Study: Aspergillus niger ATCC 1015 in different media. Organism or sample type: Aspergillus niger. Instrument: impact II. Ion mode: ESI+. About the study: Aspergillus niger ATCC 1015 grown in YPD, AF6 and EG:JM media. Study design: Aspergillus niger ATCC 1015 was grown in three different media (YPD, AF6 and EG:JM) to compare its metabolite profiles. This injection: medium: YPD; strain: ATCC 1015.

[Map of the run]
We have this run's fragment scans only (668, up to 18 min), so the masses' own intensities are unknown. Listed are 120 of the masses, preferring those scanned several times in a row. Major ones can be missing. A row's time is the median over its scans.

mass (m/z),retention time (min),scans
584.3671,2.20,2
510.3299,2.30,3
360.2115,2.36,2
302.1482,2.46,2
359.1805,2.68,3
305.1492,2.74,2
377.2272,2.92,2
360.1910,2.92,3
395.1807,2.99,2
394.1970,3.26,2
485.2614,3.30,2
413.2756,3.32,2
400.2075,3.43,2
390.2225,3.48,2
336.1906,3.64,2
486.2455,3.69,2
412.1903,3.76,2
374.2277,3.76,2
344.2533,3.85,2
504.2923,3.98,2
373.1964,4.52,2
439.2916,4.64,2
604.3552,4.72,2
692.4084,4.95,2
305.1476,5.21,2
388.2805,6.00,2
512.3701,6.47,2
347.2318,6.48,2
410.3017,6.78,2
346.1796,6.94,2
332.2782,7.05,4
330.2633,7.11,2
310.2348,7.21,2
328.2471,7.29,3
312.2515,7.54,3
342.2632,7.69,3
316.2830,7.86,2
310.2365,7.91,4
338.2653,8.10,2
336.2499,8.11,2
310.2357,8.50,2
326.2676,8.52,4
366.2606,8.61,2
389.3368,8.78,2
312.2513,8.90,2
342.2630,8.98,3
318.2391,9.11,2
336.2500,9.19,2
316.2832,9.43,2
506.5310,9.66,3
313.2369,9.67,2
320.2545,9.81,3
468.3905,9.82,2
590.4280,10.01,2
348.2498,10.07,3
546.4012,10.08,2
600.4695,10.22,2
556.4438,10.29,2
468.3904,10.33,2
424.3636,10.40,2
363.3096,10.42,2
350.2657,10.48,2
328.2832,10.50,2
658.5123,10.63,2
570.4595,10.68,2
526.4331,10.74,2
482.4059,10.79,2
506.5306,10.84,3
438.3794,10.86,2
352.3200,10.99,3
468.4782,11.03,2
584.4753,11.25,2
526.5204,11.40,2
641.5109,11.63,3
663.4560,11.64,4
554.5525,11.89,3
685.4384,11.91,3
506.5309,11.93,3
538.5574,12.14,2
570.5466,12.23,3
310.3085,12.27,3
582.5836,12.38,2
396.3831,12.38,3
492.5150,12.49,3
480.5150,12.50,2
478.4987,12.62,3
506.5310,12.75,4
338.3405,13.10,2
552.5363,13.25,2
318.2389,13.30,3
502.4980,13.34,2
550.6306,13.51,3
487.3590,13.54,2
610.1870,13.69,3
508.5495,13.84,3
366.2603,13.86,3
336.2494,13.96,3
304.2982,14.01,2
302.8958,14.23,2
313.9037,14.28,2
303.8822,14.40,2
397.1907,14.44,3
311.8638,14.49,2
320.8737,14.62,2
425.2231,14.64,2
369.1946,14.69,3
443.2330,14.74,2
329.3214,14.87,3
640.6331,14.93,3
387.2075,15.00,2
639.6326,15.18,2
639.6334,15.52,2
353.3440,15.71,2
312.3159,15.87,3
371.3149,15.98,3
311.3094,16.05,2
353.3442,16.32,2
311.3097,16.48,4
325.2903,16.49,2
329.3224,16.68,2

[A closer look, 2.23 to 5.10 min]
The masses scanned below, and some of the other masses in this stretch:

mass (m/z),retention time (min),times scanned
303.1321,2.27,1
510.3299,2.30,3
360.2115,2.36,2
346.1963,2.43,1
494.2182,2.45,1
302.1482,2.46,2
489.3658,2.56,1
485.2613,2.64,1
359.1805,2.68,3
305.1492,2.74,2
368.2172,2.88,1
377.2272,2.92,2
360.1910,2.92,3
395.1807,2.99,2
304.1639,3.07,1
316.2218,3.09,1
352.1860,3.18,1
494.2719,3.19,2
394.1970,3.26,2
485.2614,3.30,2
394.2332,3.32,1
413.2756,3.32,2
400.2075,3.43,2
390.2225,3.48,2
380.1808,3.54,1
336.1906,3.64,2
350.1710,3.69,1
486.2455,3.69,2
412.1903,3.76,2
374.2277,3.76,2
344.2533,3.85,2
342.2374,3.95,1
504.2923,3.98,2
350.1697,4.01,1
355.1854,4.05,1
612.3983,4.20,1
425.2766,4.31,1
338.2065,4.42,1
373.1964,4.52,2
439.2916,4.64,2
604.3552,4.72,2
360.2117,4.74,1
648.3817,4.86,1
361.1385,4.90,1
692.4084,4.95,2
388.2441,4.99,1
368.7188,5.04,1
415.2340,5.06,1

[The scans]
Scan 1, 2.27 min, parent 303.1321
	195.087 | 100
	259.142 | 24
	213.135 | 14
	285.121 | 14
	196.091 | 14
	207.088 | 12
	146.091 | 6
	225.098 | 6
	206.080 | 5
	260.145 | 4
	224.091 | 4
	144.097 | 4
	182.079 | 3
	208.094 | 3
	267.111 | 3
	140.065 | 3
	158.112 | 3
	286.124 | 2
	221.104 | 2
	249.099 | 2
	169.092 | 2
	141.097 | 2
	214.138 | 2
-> Tentatively Aspergillspin B, OCC(O)C(O)CC(O)c1nccc2c1[nH]c1ccccc12 (C16H18N2O4, [M+H]+). Likely class: Harmala alkaloids.
Assigned peaks:
  285.121: C16H17N2O3+
  259.142: C15H19N2O2+
  206.080: C11H12NO3+
Candidates for C16H18N2O4 [M+H]+, with the chance of each:
  Aspergillspin B, OCC(O)C(O)CC(O)c1nccc2c1[nH]c1ccccc12 0.60
  other 0.40

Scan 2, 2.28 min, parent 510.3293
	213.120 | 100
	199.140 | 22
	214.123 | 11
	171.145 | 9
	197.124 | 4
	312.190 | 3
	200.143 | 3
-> Likely CC(C)C(N)C(=O)NC(C(=O)NC(C(=O)N1CCCC1C(=O)N1CCCC1C(=O)O)C(C)C)C(C)C or a close isomer (C25H43N5O6, [M+H]+). Likely class: Polypeptides.
Assigned peaks:
  213.120: C5H17N4O5+
  197.124: C5H17N4O4+

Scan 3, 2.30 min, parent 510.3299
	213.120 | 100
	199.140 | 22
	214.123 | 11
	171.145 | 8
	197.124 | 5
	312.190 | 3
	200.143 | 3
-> Likely CC(C)C(N)C(=O)NC(C(=O)NC(C(=O)N1CCCC1C(=O)N1CCCC1C(=O)O)C(C)C)C(C)C or a close isomer (C25H43N5O6, [M+H]+). Likely class: Polypeptides.
Assigned peaks:
  213.120: C5H17N4O5+
  197.124: C5H17N4O4+

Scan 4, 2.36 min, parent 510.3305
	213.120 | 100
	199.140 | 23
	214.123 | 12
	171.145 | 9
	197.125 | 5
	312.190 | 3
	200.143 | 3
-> Likely CC(C)C(N)C(=O)NC(C(=O)NC(C(=O)N1CCCC1C(=O)N1CCCC1C(=O)O)C(C)C)C(C)C or a close isomer (C25H43N5O6, [M+H]+). Likely class: Polypeptides.
Assigned peaks:
  213.120: C5H17N4O5+
  197.125: C5H17N4O4+

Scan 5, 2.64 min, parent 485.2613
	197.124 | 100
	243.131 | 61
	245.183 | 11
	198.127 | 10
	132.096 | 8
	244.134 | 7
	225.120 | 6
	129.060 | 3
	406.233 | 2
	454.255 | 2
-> Composition C22H37N4O8+; not identified further. This scan alone may not settle the call.
Assigned peaks:
  243.131: C6H19N4O6+
  225.120: C6H17N4O5+
  197.124: C5H17N4O4+

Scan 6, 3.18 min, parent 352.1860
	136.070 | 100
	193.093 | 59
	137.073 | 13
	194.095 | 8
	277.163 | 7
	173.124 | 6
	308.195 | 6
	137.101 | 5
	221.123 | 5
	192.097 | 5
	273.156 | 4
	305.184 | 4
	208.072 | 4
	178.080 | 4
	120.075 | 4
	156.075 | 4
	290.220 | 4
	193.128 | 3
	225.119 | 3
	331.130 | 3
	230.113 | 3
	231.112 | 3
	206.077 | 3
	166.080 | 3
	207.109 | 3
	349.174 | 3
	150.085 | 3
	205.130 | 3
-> Best ion formula, uncertain: C17H26N3O5+.
Assigned peaks:
  308.195: C16H26N3O3+
  192.097: C6H14N3O4+
  136.070: C3H10N3O3+

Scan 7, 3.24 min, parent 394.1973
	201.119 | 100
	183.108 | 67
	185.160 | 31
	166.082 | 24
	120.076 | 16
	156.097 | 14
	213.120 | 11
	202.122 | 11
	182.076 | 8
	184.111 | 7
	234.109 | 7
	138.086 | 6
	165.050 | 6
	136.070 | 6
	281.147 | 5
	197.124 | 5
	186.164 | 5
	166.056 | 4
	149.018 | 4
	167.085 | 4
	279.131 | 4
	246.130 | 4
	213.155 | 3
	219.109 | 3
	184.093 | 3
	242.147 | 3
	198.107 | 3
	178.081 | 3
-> Likely Glu-Val-Phe, CC(C)C(NC(=O)C(N)CCC(=O)O)C(=O)NC(Cc1ccccc1)C(=O)O or a close isomer (C19H27N3O6, [M+H]+). Much of the strong signal is not assigned to this ion.

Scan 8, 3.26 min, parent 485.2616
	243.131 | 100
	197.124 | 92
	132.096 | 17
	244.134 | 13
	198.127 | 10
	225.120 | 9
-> Composition C22H37N4O8+; not identified further. This scan alone may not settle the call.
Assigned peaks:
  243.131: C6H19N4O6+
  225.120: C6H17N4O5+
  197.124: C5H17N4O4+

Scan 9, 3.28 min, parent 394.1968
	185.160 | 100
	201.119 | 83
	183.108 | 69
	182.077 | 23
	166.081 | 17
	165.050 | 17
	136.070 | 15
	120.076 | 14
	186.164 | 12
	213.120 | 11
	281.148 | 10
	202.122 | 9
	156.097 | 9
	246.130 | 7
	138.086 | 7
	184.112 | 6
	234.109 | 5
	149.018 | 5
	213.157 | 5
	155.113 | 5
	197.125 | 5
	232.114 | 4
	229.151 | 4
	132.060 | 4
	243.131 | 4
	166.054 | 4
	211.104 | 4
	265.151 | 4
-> Composition C19H28N3O6+; not identified further. Much of the strong signal is not assigned to this ion.

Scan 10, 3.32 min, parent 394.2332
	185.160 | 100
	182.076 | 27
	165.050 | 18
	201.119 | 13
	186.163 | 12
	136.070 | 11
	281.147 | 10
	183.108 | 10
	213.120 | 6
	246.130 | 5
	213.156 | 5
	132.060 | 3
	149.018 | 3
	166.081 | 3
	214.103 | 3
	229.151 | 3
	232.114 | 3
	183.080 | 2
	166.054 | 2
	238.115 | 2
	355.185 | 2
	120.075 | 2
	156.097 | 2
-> Composition C20H32N3O5+; not identified further. Much of the strong signal is not assigned to this ion.

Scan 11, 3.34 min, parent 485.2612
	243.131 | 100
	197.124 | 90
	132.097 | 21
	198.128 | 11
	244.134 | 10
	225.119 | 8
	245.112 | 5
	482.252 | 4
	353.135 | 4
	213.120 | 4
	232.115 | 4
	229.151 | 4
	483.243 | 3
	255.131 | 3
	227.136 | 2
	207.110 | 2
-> Composition C22H37N4O8+; not identified further.
Assigned peaks:
  353.135: C16H21N2O7+
  245.112: C10H17N2O5+
  243.131: C6H19N4O6+
  225.119: C6H17N4O5+
  213.120: C5H17N4O5+
  197.124: C5H17N4O4+

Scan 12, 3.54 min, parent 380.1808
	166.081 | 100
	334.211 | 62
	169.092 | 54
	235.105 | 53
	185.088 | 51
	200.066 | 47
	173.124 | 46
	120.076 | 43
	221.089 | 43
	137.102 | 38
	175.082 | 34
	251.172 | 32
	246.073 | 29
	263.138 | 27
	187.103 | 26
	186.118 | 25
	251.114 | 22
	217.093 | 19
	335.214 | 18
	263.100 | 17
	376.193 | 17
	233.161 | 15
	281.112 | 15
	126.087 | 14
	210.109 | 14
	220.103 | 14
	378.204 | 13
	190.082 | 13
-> C18H26N3O6+; most likely C18H25N3O6 as [M+H]+. No structure assigned.
Assigned peaks:
  281.112: C13H17N2O5+
  263.138: C14H19N2O3+
  263.100: C13H15N2O4+
  210.109: C6H16N3O5+
  200.066: C7H10N3O4+
  190.082: C6H12N3O4+
  166.081: C4H12N3O4+
  120.076: C3H10N3O2+
Candidates for C18H25N3O6 [M+H]+, with the chance of each:
  Val-Asp-Phe, CC(C)C(N)C(=O)NC(CC(=O)O)C(=O)NC(Cc1ccccc1)C(=O)O 0.15
  Asp-Val-Phe, CC(C)C(NC(=O)C(N)CC(=O)O)C(=O)NC(Cc1ccccc1)C(=O)O 0.08
  Phe-Asp-Val, CC(C)C(NC(=O)C(CC(=O)O)NC(=O)C(N)Cc1ccccc1)C(=O)O 0.05
  Asp-Phe-Val, CC(C)C(NC(=O)C(Cc1ccccc1)NC(=O)C(N)CC(=O)O)C(=O)O 0.05
  CCCC(N)C(=O)NC(CC(=O)O)C(=O)NC(Cc1ccccc1)C(=O)O (in silico) 0.03
  other 0.64

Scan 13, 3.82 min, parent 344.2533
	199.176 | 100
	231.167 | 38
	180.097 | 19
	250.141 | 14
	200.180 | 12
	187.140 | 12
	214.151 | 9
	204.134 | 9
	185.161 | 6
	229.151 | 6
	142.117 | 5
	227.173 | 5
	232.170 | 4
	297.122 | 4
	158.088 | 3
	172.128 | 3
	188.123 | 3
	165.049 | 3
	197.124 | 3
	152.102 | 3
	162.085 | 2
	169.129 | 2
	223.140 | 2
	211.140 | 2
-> Best ion formula, uncertain: C17H34N3O4+.

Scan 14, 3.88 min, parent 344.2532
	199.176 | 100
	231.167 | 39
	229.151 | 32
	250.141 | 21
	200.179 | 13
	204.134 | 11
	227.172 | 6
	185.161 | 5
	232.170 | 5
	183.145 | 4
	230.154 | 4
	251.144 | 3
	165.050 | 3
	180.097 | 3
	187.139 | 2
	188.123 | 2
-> Best ion formula, uncertain: C17H34N3O4+.

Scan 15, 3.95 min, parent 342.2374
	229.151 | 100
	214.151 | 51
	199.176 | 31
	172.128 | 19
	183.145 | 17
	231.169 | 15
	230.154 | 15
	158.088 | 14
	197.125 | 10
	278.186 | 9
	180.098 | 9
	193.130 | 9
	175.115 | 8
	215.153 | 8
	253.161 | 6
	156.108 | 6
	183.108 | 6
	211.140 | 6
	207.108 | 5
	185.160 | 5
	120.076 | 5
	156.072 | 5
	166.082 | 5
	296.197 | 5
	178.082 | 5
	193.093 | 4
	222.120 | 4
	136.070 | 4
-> Best ion formula, uncertain: C17H32N3O4+. Much of the strong signal is not assigned to this ion.

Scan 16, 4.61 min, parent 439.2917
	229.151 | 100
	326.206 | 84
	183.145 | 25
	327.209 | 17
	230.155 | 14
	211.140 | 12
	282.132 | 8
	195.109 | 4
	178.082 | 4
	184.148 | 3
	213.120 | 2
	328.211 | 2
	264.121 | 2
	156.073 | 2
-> C22H39N4O5+; most likely C22H38N4O5 as [M+H]+. No structure assigned.

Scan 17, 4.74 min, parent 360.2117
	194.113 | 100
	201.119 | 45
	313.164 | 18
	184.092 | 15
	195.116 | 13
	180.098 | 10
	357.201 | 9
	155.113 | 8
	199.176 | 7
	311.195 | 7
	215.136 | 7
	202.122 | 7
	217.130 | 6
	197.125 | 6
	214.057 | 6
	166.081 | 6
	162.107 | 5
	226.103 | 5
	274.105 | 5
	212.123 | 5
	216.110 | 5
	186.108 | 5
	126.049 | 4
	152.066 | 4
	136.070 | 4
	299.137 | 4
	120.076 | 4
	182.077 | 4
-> Best ion formula, uncertain: C16H30N3O6+. The call may need more than this one scan.
Assigned peaks:
  274.105: C10H16N3O6+
  226.103: C6H16N3O6+
  212.123: C6H18N3O5+
  194.113: C6H16N3O4+
  184.092: C4H14N3O5+
  180.098: C5H14N3O4+
  166.081: C4H12N3O4+
  152.066: C3H10N3O4+
  136.070: C3H10N3O3+
  120.076: C3H10N3O2+
Candidates for C16H29N3O6 [M+H]+, with the chance of each:
  Asp-Ile-Ile, CCC(C)C(NC(=O)C(NC(=O)C(N)CC(=O)O)C(C)CC)C(=O)O 0.06
  Asp-Leu-Ile, CCC(C)C(NC(=O)C(CC(C)C)NC(=O)C(N)CC(=O)O)C(=O)O 0.04
  Asp-Leu-Leu, CC(C)CC(NC(=O)C(CC(C)C)NC(=O)C(N)CC(=O)O)C(=O)O 0.04
  Asp-Ile-Leu, CCC(C)C(NC(=O)C(N)CC(=O)O)C(=O)NC(CC(C)C)C(=O)O 0.04
  other 0.82

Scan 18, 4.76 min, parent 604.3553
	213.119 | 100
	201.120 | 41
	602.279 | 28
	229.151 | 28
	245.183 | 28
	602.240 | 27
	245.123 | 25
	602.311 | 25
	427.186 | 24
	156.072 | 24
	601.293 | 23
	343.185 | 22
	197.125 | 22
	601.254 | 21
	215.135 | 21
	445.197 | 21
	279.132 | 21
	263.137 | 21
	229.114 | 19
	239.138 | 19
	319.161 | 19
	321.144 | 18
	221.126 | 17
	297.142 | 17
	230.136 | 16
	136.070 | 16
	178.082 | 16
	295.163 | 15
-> Best ion formula, uncertain: C26H54NO14+. This scan alone may not settle the call.

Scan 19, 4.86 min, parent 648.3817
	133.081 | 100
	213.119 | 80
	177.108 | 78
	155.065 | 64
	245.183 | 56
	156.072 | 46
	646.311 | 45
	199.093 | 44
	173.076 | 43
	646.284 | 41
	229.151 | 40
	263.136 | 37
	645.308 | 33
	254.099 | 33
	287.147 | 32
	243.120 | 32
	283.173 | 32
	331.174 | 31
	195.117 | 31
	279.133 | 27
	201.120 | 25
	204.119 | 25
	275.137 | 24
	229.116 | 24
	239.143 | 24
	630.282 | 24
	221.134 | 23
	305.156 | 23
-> Best ion formula, uncertain: C28H58NO15+. The call may need more than this one scan. Much of the strong signal is not assigned to this ion.

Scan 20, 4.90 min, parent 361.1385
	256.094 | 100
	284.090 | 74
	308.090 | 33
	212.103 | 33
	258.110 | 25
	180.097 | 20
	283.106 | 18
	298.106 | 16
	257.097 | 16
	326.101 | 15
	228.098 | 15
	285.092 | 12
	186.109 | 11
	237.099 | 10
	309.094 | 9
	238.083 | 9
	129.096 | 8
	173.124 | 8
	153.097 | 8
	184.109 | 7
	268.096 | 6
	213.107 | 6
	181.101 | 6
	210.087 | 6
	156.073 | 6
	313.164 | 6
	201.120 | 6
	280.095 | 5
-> C18H21N2O6+; most likely C18H20N2O6 as [M+H]+. No structure assigned.
Assigned peaks:
  326.101: C18H16NO5+
  308.090: C18H14NO4+
  298.106: C17H16NO4+
  284.090: C16H14NO4+
  283.106: C16H15N2O3+
  280.095: C17H14NO3+
  268.096: C16H14NO3+

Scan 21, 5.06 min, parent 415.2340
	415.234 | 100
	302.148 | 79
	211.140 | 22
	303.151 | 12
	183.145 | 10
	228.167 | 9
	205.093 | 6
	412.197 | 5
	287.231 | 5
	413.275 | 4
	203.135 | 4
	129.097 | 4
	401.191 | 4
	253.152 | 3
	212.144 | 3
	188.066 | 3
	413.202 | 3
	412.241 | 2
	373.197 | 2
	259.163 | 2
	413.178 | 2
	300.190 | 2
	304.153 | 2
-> C22H31N4O4+; most likely C22H30N4O4 as [M+H]+. No structure assigned. Likely class: Carboxylic acids and derivatives.
Assigned peaks:
  415.234: C22H31N4O4+ (precursor)
  302.148: C16H20N3O3+
  211.140: C6H19N4O4+
  205.093: C6H13N4O4+
Candidates for C22H30N4O4 [M+H]+, with the chance of each:
  CC(C)CC(N)C(=O)N1CCCC1C(=O)NC(Cc1c[nH]c2ccccc12)C(=O)O 0.11
  CCC(C)C(N)C(=O)N1CCCC1C(=O)NC(Cc1c[nH]c2ccccc12)C(=O)O 0.06
  other 0.83

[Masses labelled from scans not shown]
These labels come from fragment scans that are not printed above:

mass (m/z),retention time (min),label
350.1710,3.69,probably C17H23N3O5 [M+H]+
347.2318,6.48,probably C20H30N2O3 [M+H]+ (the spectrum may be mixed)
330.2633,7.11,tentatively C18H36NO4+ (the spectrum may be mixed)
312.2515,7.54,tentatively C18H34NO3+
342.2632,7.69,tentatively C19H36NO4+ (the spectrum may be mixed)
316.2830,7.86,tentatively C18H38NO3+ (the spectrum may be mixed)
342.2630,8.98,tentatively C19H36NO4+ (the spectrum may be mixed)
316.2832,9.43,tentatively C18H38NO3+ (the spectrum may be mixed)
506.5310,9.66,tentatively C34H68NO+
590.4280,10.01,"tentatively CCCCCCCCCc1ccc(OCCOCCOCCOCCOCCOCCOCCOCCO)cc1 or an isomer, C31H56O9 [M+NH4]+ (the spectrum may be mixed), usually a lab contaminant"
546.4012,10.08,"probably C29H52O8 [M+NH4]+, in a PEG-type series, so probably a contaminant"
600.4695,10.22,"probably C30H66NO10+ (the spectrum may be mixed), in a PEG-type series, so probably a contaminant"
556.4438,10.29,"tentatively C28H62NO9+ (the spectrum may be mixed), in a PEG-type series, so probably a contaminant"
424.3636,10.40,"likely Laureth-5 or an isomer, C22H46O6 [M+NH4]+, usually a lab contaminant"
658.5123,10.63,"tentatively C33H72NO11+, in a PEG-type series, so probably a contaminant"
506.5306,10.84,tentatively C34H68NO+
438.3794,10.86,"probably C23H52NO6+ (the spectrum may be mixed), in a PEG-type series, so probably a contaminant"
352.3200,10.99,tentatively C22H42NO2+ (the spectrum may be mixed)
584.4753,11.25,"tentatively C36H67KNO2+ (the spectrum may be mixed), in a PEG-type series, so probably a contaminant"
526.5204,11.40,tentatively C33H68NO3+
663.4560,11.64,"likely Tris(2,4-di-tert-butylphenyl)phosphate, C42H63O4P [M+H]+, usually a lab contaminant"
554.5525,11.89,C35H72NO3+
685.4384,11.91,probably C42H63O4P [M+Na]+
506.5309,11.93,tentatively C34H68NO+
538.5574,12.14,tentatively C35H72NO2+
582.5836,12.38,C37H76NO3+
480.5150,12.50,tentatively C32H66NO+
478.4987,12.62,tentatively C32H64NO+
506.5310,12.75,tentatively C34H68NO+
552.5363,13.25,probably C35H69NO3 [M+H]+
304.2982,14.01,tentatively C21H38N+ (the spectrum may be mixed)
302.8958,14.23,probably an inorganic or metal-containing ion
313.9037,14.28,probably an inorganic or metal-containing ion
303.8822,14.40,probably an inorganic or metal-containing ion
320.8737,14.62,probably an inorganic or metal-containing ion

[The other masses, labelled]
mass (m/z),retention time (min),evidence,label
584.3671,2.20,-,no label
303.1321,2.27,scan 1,"tentatively Aspergillspin B, C16H18N2O4 [M+H]+"
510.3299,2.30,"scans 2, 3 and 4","likely CC(C)C(N)C(=O)NC(C(=O)NC(C(=O)N1CCCC1C(=O)N1CCCC1C(=O)O)C(C)C)C(C)C or an isomer, C25H43N5O6 [M+H]+"
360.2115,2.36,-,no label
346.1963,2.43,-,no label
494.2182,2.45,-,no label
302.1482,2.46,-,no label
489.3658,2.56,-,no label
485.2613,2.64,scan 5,probably C22H37N4O8+
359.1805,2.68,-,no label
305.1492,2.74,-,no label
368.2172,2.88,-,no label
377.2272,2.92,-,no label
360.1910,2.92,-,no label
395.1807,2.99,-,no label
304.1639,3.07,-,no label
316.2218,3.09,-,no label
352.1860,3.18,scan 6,tentatively C17H26N3O5+
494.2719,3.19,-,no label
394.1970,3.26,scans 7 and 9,"likely Glu-Val-Phe or an isomer, C19H27N3O6 [M+H]+ (the spectrum may be mixed)"
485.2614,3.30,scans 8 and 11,probably C22H37N4O8+
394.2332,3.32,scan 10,probably C20H32N3O5+ (the spectrum may be mixed)
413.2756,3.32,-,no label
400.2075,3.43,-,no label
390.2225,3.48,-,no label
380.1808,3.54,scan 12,probably C18H25N3O6 [M+H]+
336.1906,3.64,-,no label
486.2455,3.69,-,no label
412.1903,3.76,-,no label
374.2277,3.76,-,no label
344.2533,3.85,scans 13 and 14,tentatively C17H34N3O4+
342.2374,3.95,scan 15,tentatively C17H32N3O4+ (the spectrum may be mixed)
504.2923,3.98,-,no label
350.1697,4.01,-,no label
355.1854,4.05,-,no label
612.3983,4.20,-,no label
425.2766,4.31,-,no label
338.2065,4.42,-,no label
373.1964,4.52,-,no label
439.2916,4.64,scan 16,probably C22H38N4O5 [M+H]+
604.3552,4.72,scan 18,"tentatively C26H54NO14+, in a PEG-type series, so probably a contaminant"
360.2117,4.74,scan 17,tentatively C16H30N3O6+
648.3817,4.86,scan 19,"tentatively C28H58NO15+ (the spectrum may be mixed), in a PEG-type series, so probably a contaminant"
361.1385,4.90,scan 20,probably C18H20N2O6 [M+H]+
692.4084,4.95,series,"likely a PEG-type polymer or detergent, in a series with steps of C2H4O"
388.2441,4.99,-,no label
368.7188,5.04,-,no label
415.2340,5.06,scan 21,probably C22H30N4O4 [M+H]+
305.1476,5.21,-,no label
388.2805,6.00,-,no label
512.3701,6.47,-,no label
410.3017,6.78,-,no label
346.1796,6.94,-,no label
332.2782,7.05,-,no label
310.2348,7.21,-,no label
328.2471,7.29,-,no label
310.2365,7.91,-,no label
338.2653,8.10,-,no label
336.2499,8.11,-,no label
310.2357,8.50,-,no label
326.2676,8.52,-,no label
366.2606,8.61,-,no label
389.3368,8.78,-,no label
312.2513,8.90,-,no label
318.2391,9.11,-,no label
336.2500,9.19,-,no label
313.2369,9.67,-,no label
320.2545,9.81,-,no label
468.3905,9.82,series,"likely a PEG-type polymer or detergent, in a series with steps of C2H4O"
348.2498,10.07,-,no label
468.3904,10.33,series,"likely a PEG-type polymer or detergent, in a series with steps of C2H4O"
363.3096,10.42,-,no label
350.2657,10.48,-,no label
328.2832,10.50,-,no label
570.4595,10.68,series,"likely a PEG-type polymer or detergent, in a series with steps of C2H4O"
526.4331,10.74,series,"likely a PEG-type polymer or detergent, in a series with steps of C2H4O"
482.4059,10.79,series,"likely a PEG-type polymer or detergent, in a series with steps of C2H4O"
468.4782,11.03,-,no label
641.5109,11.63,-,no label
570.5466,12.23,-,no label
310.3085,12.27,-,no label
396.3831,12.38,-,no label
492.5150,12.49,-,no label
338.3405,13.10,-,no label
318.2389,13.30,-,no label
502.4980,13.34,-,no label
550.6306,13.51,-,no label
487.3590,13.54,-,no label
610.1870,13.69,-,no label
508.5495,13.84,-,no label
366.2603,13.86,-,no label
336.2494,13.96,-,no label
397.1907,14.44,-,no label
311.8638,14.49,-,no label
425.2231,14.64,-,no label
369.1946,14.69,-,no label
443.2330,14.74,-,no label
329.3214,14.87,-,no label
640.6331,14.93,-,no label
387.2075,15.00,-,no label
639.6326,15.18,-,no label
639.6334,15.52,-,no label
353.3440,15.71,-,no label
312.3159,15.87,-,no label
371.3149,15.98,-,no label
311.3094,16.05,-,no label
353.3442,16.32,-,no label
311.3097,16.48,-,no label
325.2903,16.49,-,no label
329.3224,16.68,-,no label